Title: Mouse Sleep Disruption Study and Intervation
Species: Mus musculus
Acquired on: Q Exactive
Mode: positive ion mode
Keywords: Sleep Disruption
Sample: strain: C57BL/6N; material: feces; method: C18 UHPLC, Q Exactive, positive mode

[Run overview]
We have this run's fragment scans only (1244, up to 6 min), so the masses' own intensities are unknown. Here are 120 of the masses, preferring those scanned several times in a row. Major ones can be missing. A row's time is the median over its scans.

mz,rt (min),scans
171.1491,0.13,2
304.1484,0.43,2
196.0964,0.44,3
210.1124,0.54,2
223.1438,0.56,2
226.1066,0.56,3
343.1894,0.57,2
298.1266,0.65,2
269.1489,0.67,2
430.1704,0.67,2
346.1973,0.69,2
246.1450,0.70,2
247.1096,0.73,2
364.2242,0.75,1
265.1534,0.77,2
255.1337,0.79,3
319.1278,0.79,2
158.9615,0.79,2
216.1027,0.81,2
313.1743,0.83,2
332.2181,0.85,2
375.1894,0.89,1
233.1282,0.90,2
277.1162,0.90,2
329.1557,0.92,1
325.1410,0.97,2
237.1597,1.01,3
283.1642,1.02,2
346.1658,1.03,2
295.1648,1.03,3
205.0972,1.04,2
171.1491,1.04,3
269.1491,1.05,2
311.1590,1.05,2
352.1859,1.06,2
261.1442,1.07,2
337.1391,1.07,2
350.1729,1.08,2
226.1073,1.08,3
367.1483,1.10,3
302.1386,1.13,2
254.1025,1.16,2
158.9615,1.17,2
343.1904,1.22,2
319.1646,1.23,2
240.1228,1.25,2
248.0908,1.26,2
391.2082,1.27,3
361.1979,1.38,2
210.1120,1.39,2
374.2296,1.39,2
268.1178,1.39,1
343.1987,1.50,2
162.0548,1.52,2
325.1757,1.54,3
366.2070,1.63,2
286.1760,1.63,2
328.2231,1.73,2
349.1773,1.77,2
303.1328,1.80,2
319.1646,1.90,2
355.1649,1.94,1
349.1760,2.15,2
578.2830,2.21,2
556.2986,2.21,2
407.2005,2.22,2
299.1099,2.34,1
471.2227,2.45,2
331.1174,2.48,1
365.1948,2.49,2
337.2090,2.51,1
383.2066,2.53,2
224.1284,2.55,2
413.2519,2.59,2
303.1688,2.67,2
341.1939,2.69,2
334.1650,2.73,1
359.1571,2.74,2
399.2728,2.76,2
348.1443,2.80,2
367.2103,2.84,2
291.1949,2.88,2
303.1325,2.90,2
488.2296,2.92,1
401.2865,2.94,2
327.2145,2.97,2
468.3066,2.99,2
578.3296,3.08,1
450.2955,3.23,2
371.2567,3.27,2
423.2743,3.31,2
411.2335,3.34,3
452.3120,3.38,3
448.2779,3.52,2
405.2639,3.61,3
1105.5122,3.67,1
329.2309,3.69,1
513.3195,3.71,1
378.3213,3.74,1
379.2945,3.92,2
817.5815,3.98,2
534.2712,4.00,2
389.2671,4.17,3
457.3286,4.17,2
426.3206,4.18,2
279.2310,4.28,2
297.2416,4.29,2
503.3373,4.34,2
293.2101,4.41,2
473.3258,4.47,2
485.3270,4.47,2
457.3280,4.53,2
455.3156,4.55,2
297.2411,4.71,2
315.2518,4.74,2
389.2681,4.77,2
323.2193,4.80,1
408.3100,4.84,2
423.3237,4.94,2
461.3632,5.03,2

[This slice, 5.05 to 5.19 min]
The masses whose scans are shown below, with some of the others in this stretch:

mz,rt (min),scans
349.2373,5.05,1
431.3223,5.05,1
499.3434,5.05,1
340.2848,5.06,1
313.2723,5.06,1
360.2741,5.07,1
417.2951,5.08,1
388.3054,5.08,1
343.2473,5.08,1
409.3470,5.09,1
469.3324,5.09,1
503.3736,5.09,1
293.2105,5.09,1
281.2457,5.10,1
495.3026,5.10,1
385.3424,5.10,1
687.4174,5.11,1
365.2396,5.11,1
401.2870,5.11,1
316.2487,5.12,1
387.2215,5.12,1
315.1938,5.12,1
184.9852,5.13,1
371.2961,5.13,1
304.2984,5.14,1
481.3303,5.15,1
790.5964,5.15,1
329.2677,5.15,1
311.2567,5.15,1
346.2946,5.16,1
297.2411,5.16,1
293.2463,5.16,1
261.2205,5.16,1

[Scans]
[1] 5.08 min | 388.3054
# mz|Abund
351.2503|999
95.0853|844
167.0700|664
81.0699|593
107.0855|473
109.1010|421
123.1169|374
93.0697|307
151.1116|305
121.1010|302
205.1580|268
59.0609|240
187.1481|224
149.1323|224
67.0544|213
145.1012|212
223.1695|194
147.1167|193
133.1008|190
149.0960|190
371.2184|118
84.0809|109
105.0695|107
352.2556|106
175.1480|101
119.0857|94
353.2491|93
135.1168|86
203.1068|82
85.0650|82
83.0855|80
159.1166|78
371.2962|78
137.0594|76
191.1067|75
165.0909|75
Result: Low-mass fragments fit 159.1166 C12H15+, 149.1323 C11H17+, 147.1167 C11H15+, 145.1012 C11H13+, 135.1168 C10H15+, 133.1008 C10H13+, 123.1169 C9H15+, 121.1010 C9H13+, 119.0857 C9H11+, 109.1010 C8H13+, 107.0855 C8H11+, 105.0695 C8H9+, 95.0853 C7H11+, 93.0697 C7H9+, 84.0809 C5H10N+, 83.0855 C6H11+, 81.0699 C6H9+, 67.0544 C5H7+, 59.0609 C2H7N2+. Formula candidates: C21H42NO5+, score 0.50. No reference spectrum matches.

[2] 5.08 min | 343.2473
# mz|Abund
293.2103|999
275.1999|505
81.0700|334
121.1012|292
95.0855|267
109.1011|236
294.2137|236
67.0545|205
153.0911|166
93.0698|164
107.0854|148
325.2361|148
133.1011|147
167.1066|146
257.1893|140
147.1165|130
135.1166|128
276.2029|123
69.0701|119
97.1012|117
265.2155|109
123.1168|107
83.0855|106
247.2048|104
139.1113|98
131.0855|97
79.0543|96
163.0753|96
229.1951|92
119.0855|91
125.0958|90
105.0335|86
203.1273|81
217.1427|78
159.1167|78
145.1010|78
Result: Likely formula C19H34O5 ([M+H]+, ion C19H35O5+).
Annotated peaks: 67.0545: C5H7+; 69.0701: C5H9+; 79.0543: C6H7+; 81.0700: C6H9+; 83.0855: C6H11+; 93.0698: C7H9+; 95.0855: C7H11+; 97.1012: C7H13+; 105.0335: C7H5O+; 107.0854: C8H11+; 109.1011: C8H13+; 119.0855: C9H11+; 121.1012: C9H13+; 123.1168: C9H15+; 125.0958: C8H13O+; 131.0855: C10H11+; 133.1011: C10H13+; 135.1166: C10H15+; 139.1113: C9H15O+; 145.1010: C11H13+; 147.1165: C11H15+; 153.0911: C9H13O2+ (loss of C10H22O3); 159.1167: C12H15+; 163.0753: C10H11O2+; 167.1066: C10H15O2+ (loss of C9H20O3); 203.1273: C10H19O4+ (loss of C9H16O); 217.1427: C11H21O4+ (loss of C8H14O); 229.1951: C17H25+; 247.2048: C17H27O+; 257.1893: C18H25O+; 265.2155: C17H29O2+ (loss of C2H6O3); 275.1999: C18H27O2+; 293.2103: C18H29O3+; 325.2361: C19H33O4+ (loss of H2O)
Ranked candidates for C19H34O5 [M+H]+: 0.09 13-Hydroxy-9-methoxy-10-oxo-11-octadecenoic acid, CCCCCC(O)C=CC(=O)C(CCCCCCCC(=O)O)OC; 0.91 not listed

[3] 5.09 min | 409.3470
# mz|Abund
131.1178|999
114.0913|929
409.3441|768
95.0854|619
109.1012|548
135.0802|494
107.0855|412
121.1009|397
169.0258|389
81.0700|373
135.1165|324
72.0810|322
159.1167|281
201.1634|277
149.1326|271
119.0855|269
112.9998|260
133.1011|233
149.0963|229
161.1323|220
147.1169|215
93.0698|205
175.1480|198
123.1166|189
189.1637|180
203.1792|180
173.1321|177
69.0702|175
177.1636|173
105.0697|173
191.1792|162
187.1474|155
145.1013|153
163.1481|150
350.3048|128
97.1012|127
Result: Ion formula C29H45O+; adduct and structure open. A better scan would help confirm this.
Annotated peaks: 69.0702: C5H9+; 81.0700: C6H9+; 93.0698: C7H9+; 95.0854: C7H11+; 97.1012: C7H13+; 105.0697: C8H9+; 107.0855: C8H11+; 109.1012: C8H13+; 119.0855: C9H11+; 121.1009: C9H13+; 123.1166: C9H15+; 133.1011: C10H13+; 135.0802: C9H11O+; 135.1165: C10H15+; 145.1013: C11H13+; 147.1169: C11H15+; 149.0963: C10H13O+; 149.1326: C11H17+; 159.1167: C12H15+; 161.1323: C12H17+; 163.1481: C12H19+; 173.1321: C13H17+; 175.1480: C13H19+; 177.1636: C13H21+; 187.1474: C14H19+; 189.1637: C14H21+; 191.1792: C14H23+; 201.1634: C15H21+; 203.1792: C15H23+; 409.3441: C29H45O+ (precursor)

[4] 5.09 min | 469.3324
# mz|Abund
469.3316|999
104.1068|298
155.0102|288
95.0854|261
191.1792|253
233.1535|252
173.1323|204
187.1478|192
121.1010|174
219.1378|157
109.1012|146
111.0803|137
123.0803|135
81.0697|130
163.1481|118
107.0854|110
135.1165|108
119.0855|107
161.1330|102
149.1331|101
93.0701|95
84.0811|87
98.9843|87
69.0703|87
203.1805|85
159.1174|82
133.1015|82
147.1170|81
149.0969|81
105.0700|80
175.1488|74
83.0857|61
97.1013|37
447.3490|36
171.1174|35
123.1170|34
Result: Low-mass fragments fit 173.1323 C13H17+, 171.1174 C13H15+, 163.1481 C12H19+, 161.1330 C12H17+, 159.1174 C12H15+, 149.1331 C11H17+, 149.0969 C10H13O+, 147.1170 C11H15+, 135.1165 C10H15+, 133.1015 C10H13+, 123.1170 C9H15+, 121.1010 C9H13+, 119.0855 C9H11+, 109.1012 C8H13+, 107.0854 C8H11+, 105.0700 C8H9+, 104.1068 C5H14NO+, 97.1013 C7H13+, 95.0854 C7H11+, 93.0701 C7H9+, 84.0811 C5H10N+, 83.0857 C6H11+, 81.0697 C6H9+, 69.0703 C5H9+. Often a marker: 104.1068 (choline), 84.0811 (lysine or pipecolate immonium); isomers are possible. Formula: undetermined. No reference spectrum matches.

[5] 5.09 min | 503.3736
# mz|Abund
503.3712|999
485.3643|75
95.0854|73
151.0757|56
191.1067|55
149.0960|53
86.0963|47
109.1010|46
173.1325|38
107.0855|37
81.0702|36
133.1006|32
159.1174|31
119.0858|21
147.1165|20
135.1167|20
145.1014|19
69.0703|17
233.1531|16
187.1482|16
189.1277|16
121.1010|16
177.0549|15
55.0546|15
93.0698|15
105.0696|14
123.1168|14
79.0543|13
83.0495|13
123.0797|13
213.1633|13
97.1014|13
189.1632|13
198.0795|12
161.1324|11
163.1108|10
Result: Neutral losses: H2O to 485.3643. Low-mass fragments fit 173.1325 C13H17+, 161.1324 C12H17+, 159.1174 C12H15+, 147.1165 C11H15+, 145.1014 C11H13+, 135.1167 C10H15+, 133.1006 C10H13+, 123.1168 C9H15+, 121.1010 C9H13+, 119.0858 C9H11+, 109.1010 C8H13+, 107.0855 C8H11+, 105.0696 C8H9+, 97.1014 C7H13+, 95.0854 C7H11+, 93.0698 C7H9+, 86.0963 C5H12N+, 83.0495 C5H7O+, 81.0702 C6H9+, 79.0543 C6H7+, 69.0703 C5H9+, 55.0546 C4H7+. Often a marker: 86.0963 (leucine or isoleucine immonium); isomers are possible. Formula: undetermined. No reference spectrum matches.

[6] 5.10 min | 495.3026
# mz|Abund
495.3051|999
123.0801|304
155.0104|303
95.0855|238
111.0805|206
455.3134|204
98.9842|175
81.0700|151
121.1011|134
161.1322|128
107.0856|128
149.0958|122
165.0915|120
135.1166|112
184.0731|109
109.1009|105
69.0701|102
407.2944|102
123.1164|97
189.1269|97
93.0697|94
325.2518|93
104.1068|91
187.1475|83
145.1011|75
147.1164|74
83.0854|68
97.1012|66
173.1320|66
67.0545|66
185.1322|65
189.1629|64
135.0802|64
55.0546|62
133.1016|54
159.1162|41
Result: Low-mass fragments fit 173.1320 C13H17+, 161.1322 C12H17+, 159.1162 C12H15+, 147.1164 C11H15+, 145.1011 C11H13+, 135.1166 C10H15+, 133.1016 C10H13+, 123.1164 C9H15+, 121.1011 C9H13+, 109.1009 C8H13+, 107.0856 C8H11+, 104.1068 C5H14NO+, 97.1012 C7H13+, 95.0855 C7H11+, 93.0697 C7H9+, 83.0854 C6H11+, 81.0700 C6H9+, 69.0701 C5H9+, 67.0545 C5H7+, 55.0546 C4H7+. Often a marker: 104.1068 (choline); isomers are possible. Formula: undetermined. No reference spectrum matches.

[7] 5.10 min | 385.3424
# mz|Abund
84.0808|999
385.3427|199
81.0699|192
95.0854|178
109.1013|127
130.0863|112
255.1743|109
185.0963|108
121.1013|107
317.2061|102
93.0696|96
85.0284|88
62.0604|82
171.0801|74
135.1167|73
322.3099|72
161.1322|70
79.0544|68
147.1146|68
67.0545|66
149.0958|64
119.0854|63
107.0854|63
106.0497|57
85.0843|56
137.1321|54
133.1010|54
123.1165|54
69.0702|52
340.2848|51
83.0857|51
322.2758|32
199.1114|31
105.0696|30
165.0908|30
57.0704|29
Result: Likely formula C22H44N2O3 ([M+H]+, ion C22H45N2O3+).
Annotated peaks: 62.0604: C2H8NO+; 67.0545: C5H7+; 69.0702: C5H9+; 79.0544: C6H7+; 81.0699: C6H9+; 83.0857: C6H11+; 84.0808: C5H10N+; 85.0284: C4H5O2+; 93.0696: C7H9+; 95.0854: C7H11+; 106.0497: C3H8NO3+; 107.0854: C8H11+; 109.1013: C8H13+; 119.0854: C9H11+; 121.1013: C9H13+; 123.1165: C9H15+; 133.1010: C10H13+; 135.1167: C10H15+; 137.1321: C10H17+; 149.0958: C10H13O+; 161.1322: C12H17+; 322.3099: C21H40NO+ (loss of CH5NO2); 340.2848: C20H38NO3+ (loss of C2H7N); 385.3427: C22H45N2O3+ (precursor)
Ranked candidates for C22H44N2O3 [M+H]+: 0.14 2-amino-6-(hexadecanoylamino)hexanoic acid, CCCCCCCCCCCCCCCC(=O)NCCCCC(N)C(=O)O; 0.86 not listed

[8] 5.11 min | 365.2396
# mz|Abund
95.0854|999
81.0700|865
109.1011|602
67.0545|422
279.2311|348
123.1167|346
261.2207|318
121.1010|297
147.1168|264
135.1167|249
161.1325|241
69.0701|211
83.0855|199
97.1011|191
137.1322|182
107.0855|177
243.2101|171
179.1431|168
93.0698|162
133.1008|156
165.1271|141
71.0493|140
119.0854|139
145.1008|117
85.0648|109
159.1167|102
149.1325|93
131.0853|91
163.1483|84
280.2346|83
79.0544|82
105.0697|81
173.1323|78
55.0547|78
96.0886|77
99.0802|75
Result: Low-mass fragments fit 163.1483 C12H19+, 161.1325 C12H17+, 159.1167 C12H15+, 149.1325 C11H17+, 147.1168 C11H15+, 145.1008 C11H13+, 137.1322 C10H17+, 135.1167 C10H15+, 133.1008 C10H13+, 131.0853 C10H11+, 123.1167 C9H15+, 121.1010 C9H13+, 119.0854 C9H11+, 109.1011 C8H13+, 107.0855 C8H11+, 105.0697 C8H9+, 97.1011 C7H13+, 95.0854 C7H11+, 93.0698 C7H9+, 83.0855 C6H11+, 81.0700 C6H9+, 79.0544 C6H7+, 69.0701 C5H9+, 67.0545 C5H7+, 55.0547 C4H7+. Formula: undetermined. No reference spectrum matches.

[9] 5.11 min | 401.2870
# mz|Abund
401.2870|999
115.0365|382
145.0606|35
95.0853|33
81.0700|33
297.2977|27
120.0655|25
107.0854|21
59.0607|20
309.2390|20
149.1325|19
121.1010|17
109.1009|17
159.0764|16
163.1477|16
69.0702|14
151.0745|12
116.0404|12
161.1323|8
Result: Likely formula C20H42O6 ([M+Na]+, ion C20H42NaO6+).
Annotated peaks: 81.0700: C6H9+; 95.0853: C7H11+; 107.0854: C8H11+; 109.1009: C8H13+; 115.0365: C3H8NaO3+; 121.1010: C9H13+; 149.1325: C11H17+; 163.1477: C12H19+; 309.2390: C17H34NaO3+ (loss of C3H8O3); 401.2870: C20H42NaO6+ (precursor)

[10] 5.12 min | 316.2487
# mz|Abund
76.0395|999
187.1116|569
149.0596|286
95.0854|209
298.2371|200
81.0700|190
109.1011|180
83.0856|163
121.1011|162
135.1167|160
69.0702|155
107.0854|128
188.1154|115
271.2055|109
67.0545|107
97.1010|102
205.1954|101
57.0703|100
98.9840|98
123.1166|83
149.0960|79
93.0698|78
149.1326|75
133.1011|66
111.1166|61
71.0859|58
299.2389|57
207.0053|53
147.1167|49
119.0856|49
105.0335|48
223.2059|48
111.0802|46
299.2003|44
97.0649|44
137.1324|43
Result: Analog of 3-hydroxyhexadecanoyl glycine (CCCCCCCCCCCCCC(O)CC(=O)NCC(=O)O); mass difference -14.0157, -CH2. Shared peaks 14, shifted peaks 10. That gives C17H33NO4 ([M+H]+). The link is tentative.
Annotated peaks: 57.0703: C4H9+; 67.0545: C5H7+; 69.0702: C5H9+; 71.0859: C5H11+; 76.0395: C2H6NO2+; 81.0700: C6H9+; 83.0856: C6H11+; 93.0698: C7H9+; 95.0854: C7H11+; 97.0649: C6H9O+; 97.1010: C7H13+; 107.0854: C8H11+; 109.1011: C8H13+; 111.0802: C7H11O+; 111.1166: C8H15+; 121.1011: C9H13+; 123.1166: C9H15+ (loss of C8H19NO4); 135.1167: C10H15+; 137.1324: C10H17+ (loss of C7H17NO4); 149.1326: C11H17+; 205.1954: C15H25+; 223.2059: C15H27O+ (loss of C2H7NO3); 298.2371: C17H32NO3+ (loss of H2O)

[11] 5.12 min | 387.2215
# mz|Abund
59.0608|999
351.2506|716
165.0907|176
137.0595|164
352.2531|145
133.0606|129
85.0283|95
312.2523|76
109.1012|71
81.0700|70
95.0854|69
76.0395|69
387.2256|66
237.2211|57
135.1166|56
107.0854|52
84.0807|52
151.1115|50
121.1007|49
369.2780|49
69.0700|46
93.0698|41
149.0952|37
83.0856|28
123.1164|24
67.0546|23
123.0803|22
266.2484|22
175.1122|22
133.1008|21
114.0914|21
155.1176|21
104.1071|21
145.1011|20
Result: Low-mass fragments fit 135.1166 C10H15+, 109.1012 C8H13+, 107.0854 C8H11+, 95.0854 C7H11+, 85.0283 C4H5O2+, 84.0807 C5H10N+, 81.0700 C6H9+, 76.0395 C2H6NO2+, 59.0608 C2H7N2+. Formula: undetermined. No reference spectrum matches.

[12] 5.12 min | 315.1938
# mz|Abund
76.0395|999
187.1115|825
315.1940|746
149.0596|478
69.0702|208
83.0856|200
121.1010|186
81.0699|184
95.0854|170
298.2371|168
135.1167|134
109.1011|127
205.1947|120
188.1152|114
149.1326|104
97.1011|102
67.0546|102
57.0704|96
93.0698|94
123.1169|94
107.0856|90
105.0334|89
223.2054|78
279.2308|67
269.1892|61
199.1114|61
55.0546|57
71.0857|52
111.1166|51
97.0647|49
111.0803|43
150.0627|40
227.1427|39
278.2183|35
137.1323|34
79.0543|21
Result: Ion formula C20H27O3+; adduct and structure open.
Annotated peaks: 55.0546: C4H7+; 57.0704: C4H9+; 67.0546: C5H7+; 69.0702: C5H9+; 71.0857: C5H11+; 81.0699: C6H9+; 83.0856: C6H11+; 93.0698: C7H9+; 95.0854: C7H11+; 97.0647: C6H9O+; 97.1011: C7H13+; 105.0334: C7H5O+; 107.0856: C8H11+; 109.1011: C8H13+; 111.0803: C7H11O+; 111.1166: C8H15+; 121.1010: C9H13+ (loss of C11H14O3); 123.1169: C9H15+ (loss of C11H12O3); 135.1167: C10H15+ (loss of C10H12O3); 149.0596: C9H9O2+ (loss of C11H18O); 149.1326: C11H17+ (loss of C9H10O3); 187.1115: C13H15O+ (loss of C7H12O2); 199.1114: C14H15O+ (loss of C6H12O2); 269.1892: C19H25O+ (loss of CH2O2); 315.1940: C20H27O3+ (precursor)

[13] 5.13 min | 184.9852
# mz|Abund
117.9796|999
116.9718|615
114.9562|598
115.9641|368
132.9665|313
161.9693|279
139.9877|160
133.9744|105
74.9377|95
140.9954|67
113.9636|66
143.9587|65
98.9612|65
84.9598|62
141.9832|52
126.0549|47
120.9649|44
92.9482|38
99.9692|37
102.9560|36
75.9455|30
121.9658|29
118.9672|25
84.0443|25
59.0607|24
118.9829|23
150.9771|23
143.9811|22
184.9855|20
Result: Likely inorganic or metal-containing ion.

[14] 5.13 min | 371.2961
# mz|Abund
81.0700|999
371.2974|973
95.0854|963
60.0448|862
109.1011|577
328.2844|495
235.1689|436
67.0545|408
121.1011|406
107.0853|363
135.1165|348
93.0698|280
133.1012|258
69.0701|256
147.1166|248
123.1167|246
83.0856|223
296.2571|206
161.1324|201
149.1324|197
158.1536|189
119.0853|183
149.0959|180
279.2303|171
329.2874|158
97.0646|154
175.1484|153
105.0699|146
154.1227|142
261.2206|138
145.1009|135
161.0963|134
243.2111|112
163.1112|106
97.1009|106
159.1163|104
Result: Tentative composition C25H39O2+. A better scan would help confirm this.
Annotated peaks: 67.0545: C5H7+; 69.0701: C5H9+; 81.0700: C6H9+; 83.0856: C6H11+; 93.0698: C7H9+; 95.0854: C7H11+; 97.0646: C6H9O+; 97.1009: C7H13+; 105.0699: C8H9+; 107.0853: C8H11+; 109.1011: C8H13+; 119.0853: C9H11+; 121.1011: C9H13+; 123.1167: C9H15+; 133.1012: C10H13+; 135.1165: C10H15+; 145.1009: C11H13+; 147.1166: C11H15+; 149.0959: C10H13O+; 149.1324: C11H17+; 159.1163: C12H15+; 161.0963: C11H13O+; 161.1324: C12H17+; 163.1112: C11H15O+; 175.1484: C13H19+ (loss of C12H20O2); 235.1689: C15H23O2+ (loss of C10H16); 243.2111: C18H27+ (loss of C7H12O2); 261.2206: C18H29O+ (loss of C7H10O); 279.2303: C18H31O2+ (loss of C7H8); 371.2974: C25H39O2+ (precursor)
Ranked candidates for C25H42O4 [M+H-2H2O]+: 0.05 Homochenodeoxycholic acid, CC(CCCC(=O)O)C1CCC2C3C(O)CC4CC(O)CCC4(C)C3CCC12C; 0.05 CC(CC(C)C1CCC2C3C(O)CC4CC(O)CCC4(C)C3CCC12C)C(=O)O; 0.04 CC(CCC(=O)O)C1CCCC2C3C(O)CC4CC(O)CCC4(C)C3CCC12C; 0.86 not listed

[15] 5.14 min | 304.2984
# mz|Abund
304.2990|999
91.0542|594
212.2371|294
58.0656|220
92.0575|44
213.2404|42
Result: Likely Benzododecinium, CCCCCCCCCCCC[N+](C)(C)Cc1ccccc1 or a close isomer (C21H38N, [M]+).
Annotated peaks: 58.0656: C3H8N+; 91.0542: C7H7+; 212.2371: C14H30N+ (loss of C7H8); 304.2990: C21H38N+ (precursor)

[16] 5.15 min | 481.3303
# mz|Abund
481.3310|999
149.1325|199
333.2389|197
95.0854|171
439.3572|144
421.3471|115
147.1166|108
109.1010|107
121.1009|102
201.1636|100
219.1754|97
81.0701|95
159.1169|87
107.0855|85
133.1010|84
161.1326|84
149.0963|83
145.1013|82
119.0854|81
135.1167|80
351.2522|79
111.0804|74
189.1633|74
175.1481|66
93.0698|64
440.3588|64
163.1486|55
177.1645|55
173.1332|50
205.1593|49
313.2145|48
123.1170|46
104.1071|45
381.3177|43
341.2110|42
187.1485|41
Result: Low-mass fragments fit 173.1332 C13H17+, 163.1486 C12H19+, 161.1326 C12H17+, 159.1169 C12H15+, 149.1325 C11H17+, 149.0963 C10H13O+, 147.1166 C11H15+, 145.1013 C11H13+, 135.1167 C10H15+, 133.1010 C10H13+, 123.1170 C9H15+, 121.1009 C9H13+, 119.0854 C9H11+, 109.1010 C8H13+, 107.0855 C8H11+, 104.1071 C5H14NO+, 95.0854 C7H11+, 93.0698 C7H9+, 81.0701 C6H9+. Often a marker: 104.1071 (choline); isomers are possible. Formula: undetermined. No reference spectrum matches.

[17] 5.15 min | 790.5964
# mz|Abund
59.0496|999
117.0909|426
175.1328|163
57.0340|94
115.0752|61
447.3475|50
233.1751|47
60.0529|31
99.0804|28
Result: Low-mass fragments fit 59.0496 C3H7O+, 57.0340 C3H5O+. Formula: undetermined. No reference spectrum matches.

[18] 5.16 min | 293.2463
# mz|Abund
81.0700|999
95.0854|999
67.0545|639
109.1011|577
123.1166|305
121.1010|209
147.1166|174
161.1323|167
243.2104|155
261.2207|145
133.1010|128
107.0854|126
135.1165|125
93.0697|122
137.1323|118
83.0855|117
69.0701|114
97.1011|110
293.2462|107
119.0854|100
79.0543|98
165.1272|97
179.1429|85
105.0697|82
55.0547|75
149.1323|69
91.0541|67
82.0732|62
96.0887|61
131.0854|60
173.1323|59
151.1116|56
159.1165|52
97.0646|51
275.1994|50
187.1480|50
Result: A weak lead: FA 18:3 methyl ester, C19H32O2, [M+H]+.
Annotated peaks: 55.0547: C4H7+; 67.0545: C5H7+; 69.0701: C5H9+; 79.0543: C6H7+; 81.0700: C6H9+; 83.0855: C6H11+; 91.0541: C7H7+; 93.0697: C7H9+; 95.0854: C7H11+ (loss of C12H22O2); 97.0646: C6H9O+ (loss of C13H24O); 97.1011: C7H13+ (loss of C12H20O2); 105.0697: C8H9+ (loss of C11H24O2); 107.0854: C8H11+ (loss of C11H22O2); 109.1011: C8H13+ (loss of C11H20O2); 119.0854: C9H11+ (loss of C10H22O2); 121.1010: C9H13+ (loss of C10H20O2); 123.1166: C9H15+ (loss of C10H18O2); 131.0854: C10H11+; 133.1010: C10H13+ (loss of C9H20O2); 135.1165: C10H15+ (loss of C9H18O2); 137.1323: C10H17+ (loss of C9H16O2); 147.1166: C11H15+ (loss of C8H18O2); 149.1323: C11H17+ (loss of C8H16O2); 151.1116: C10H15O+ (loss of C9H18O); 159.1165: C12H15+; 161.1323: C12H17+ (loss of C7H16O2); 165.1272: C11H17O+ (loss of C8H16O); 179.1429: C12H19O+ (loss of C7H14O); 243.2104: C18H27+; 261.2207: C18H29O+ (loss of CH4O); 293.2462: C19H33O2+ (precursor)

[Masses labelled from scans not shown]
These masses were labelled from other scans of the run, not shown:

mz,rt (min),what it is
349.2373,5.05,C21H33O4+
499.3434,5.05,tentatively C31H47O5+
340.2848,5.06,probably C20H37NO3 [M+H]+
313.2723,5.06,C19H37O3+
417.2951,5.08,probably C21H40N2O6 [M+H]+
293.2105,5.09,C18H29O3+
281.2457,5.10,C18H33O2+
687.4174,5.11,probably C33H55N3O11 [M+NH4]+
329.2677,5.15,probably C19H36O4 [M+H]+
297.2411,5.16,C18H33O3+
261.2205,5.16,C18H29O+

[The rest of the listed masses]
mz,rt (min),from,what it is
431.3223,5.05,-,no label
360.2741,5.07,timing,probably [M+NH4]+ of the molecule that gives 343.2473 (C19H34O5)
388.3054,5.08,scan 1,no label
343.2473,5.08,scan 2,probably C19H34O5 [M+H]+
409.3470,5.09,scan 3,probably C29H45O+
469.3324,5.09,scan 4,no label
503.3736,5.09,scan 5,no label
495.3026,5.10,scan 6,no label
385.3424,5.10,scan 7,probably C22H44N2O3 [M+H]+
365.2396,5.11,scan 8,no label
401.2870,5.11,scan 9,probably C20H42O6 [M+Na]+
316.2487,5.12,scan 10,probably C17H33NO4 [M+H]+
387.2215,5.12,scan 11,no label
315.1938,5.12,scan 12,C20H27O3+
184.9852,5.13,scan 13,probably an inorganic or metal-containing ion
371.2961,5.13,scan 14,tentatively C25H39O2+
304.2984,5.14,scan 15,"likely Benzododecinium or an isomer, C21H38N [M]+, usually a lab contaminant"
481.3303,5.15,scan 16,no label
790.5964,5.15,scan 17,no label
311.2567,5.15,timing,probably [M+H-H2O]+ of the molecule that gives 329.2677 (C19H36O4)
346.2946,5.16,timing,probably [M+NH4]+ of the molecule that gives 329.2677 (C19H36O4)
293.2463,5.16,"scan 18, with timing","tentatively FA 18:3 methyl ester, C19H32O2 [M+H]+, though it may just be [M+H-2H2O]+ of the molecule that gives 329.2677 (C19H36O4)"

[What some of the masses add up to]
- At 5.08 min, 2 masses probably come from one molecule, C19H34O5: 343.2473 [M+H]+ and 360.2741 [M+NH4]+.
- At 5.15 min, 3 masses probably come from one molecule, C19H36O4: 329.2677 [M+H]+, 346.2946 [M+NH4]+ and 311.2567 [M+H-H2O]+.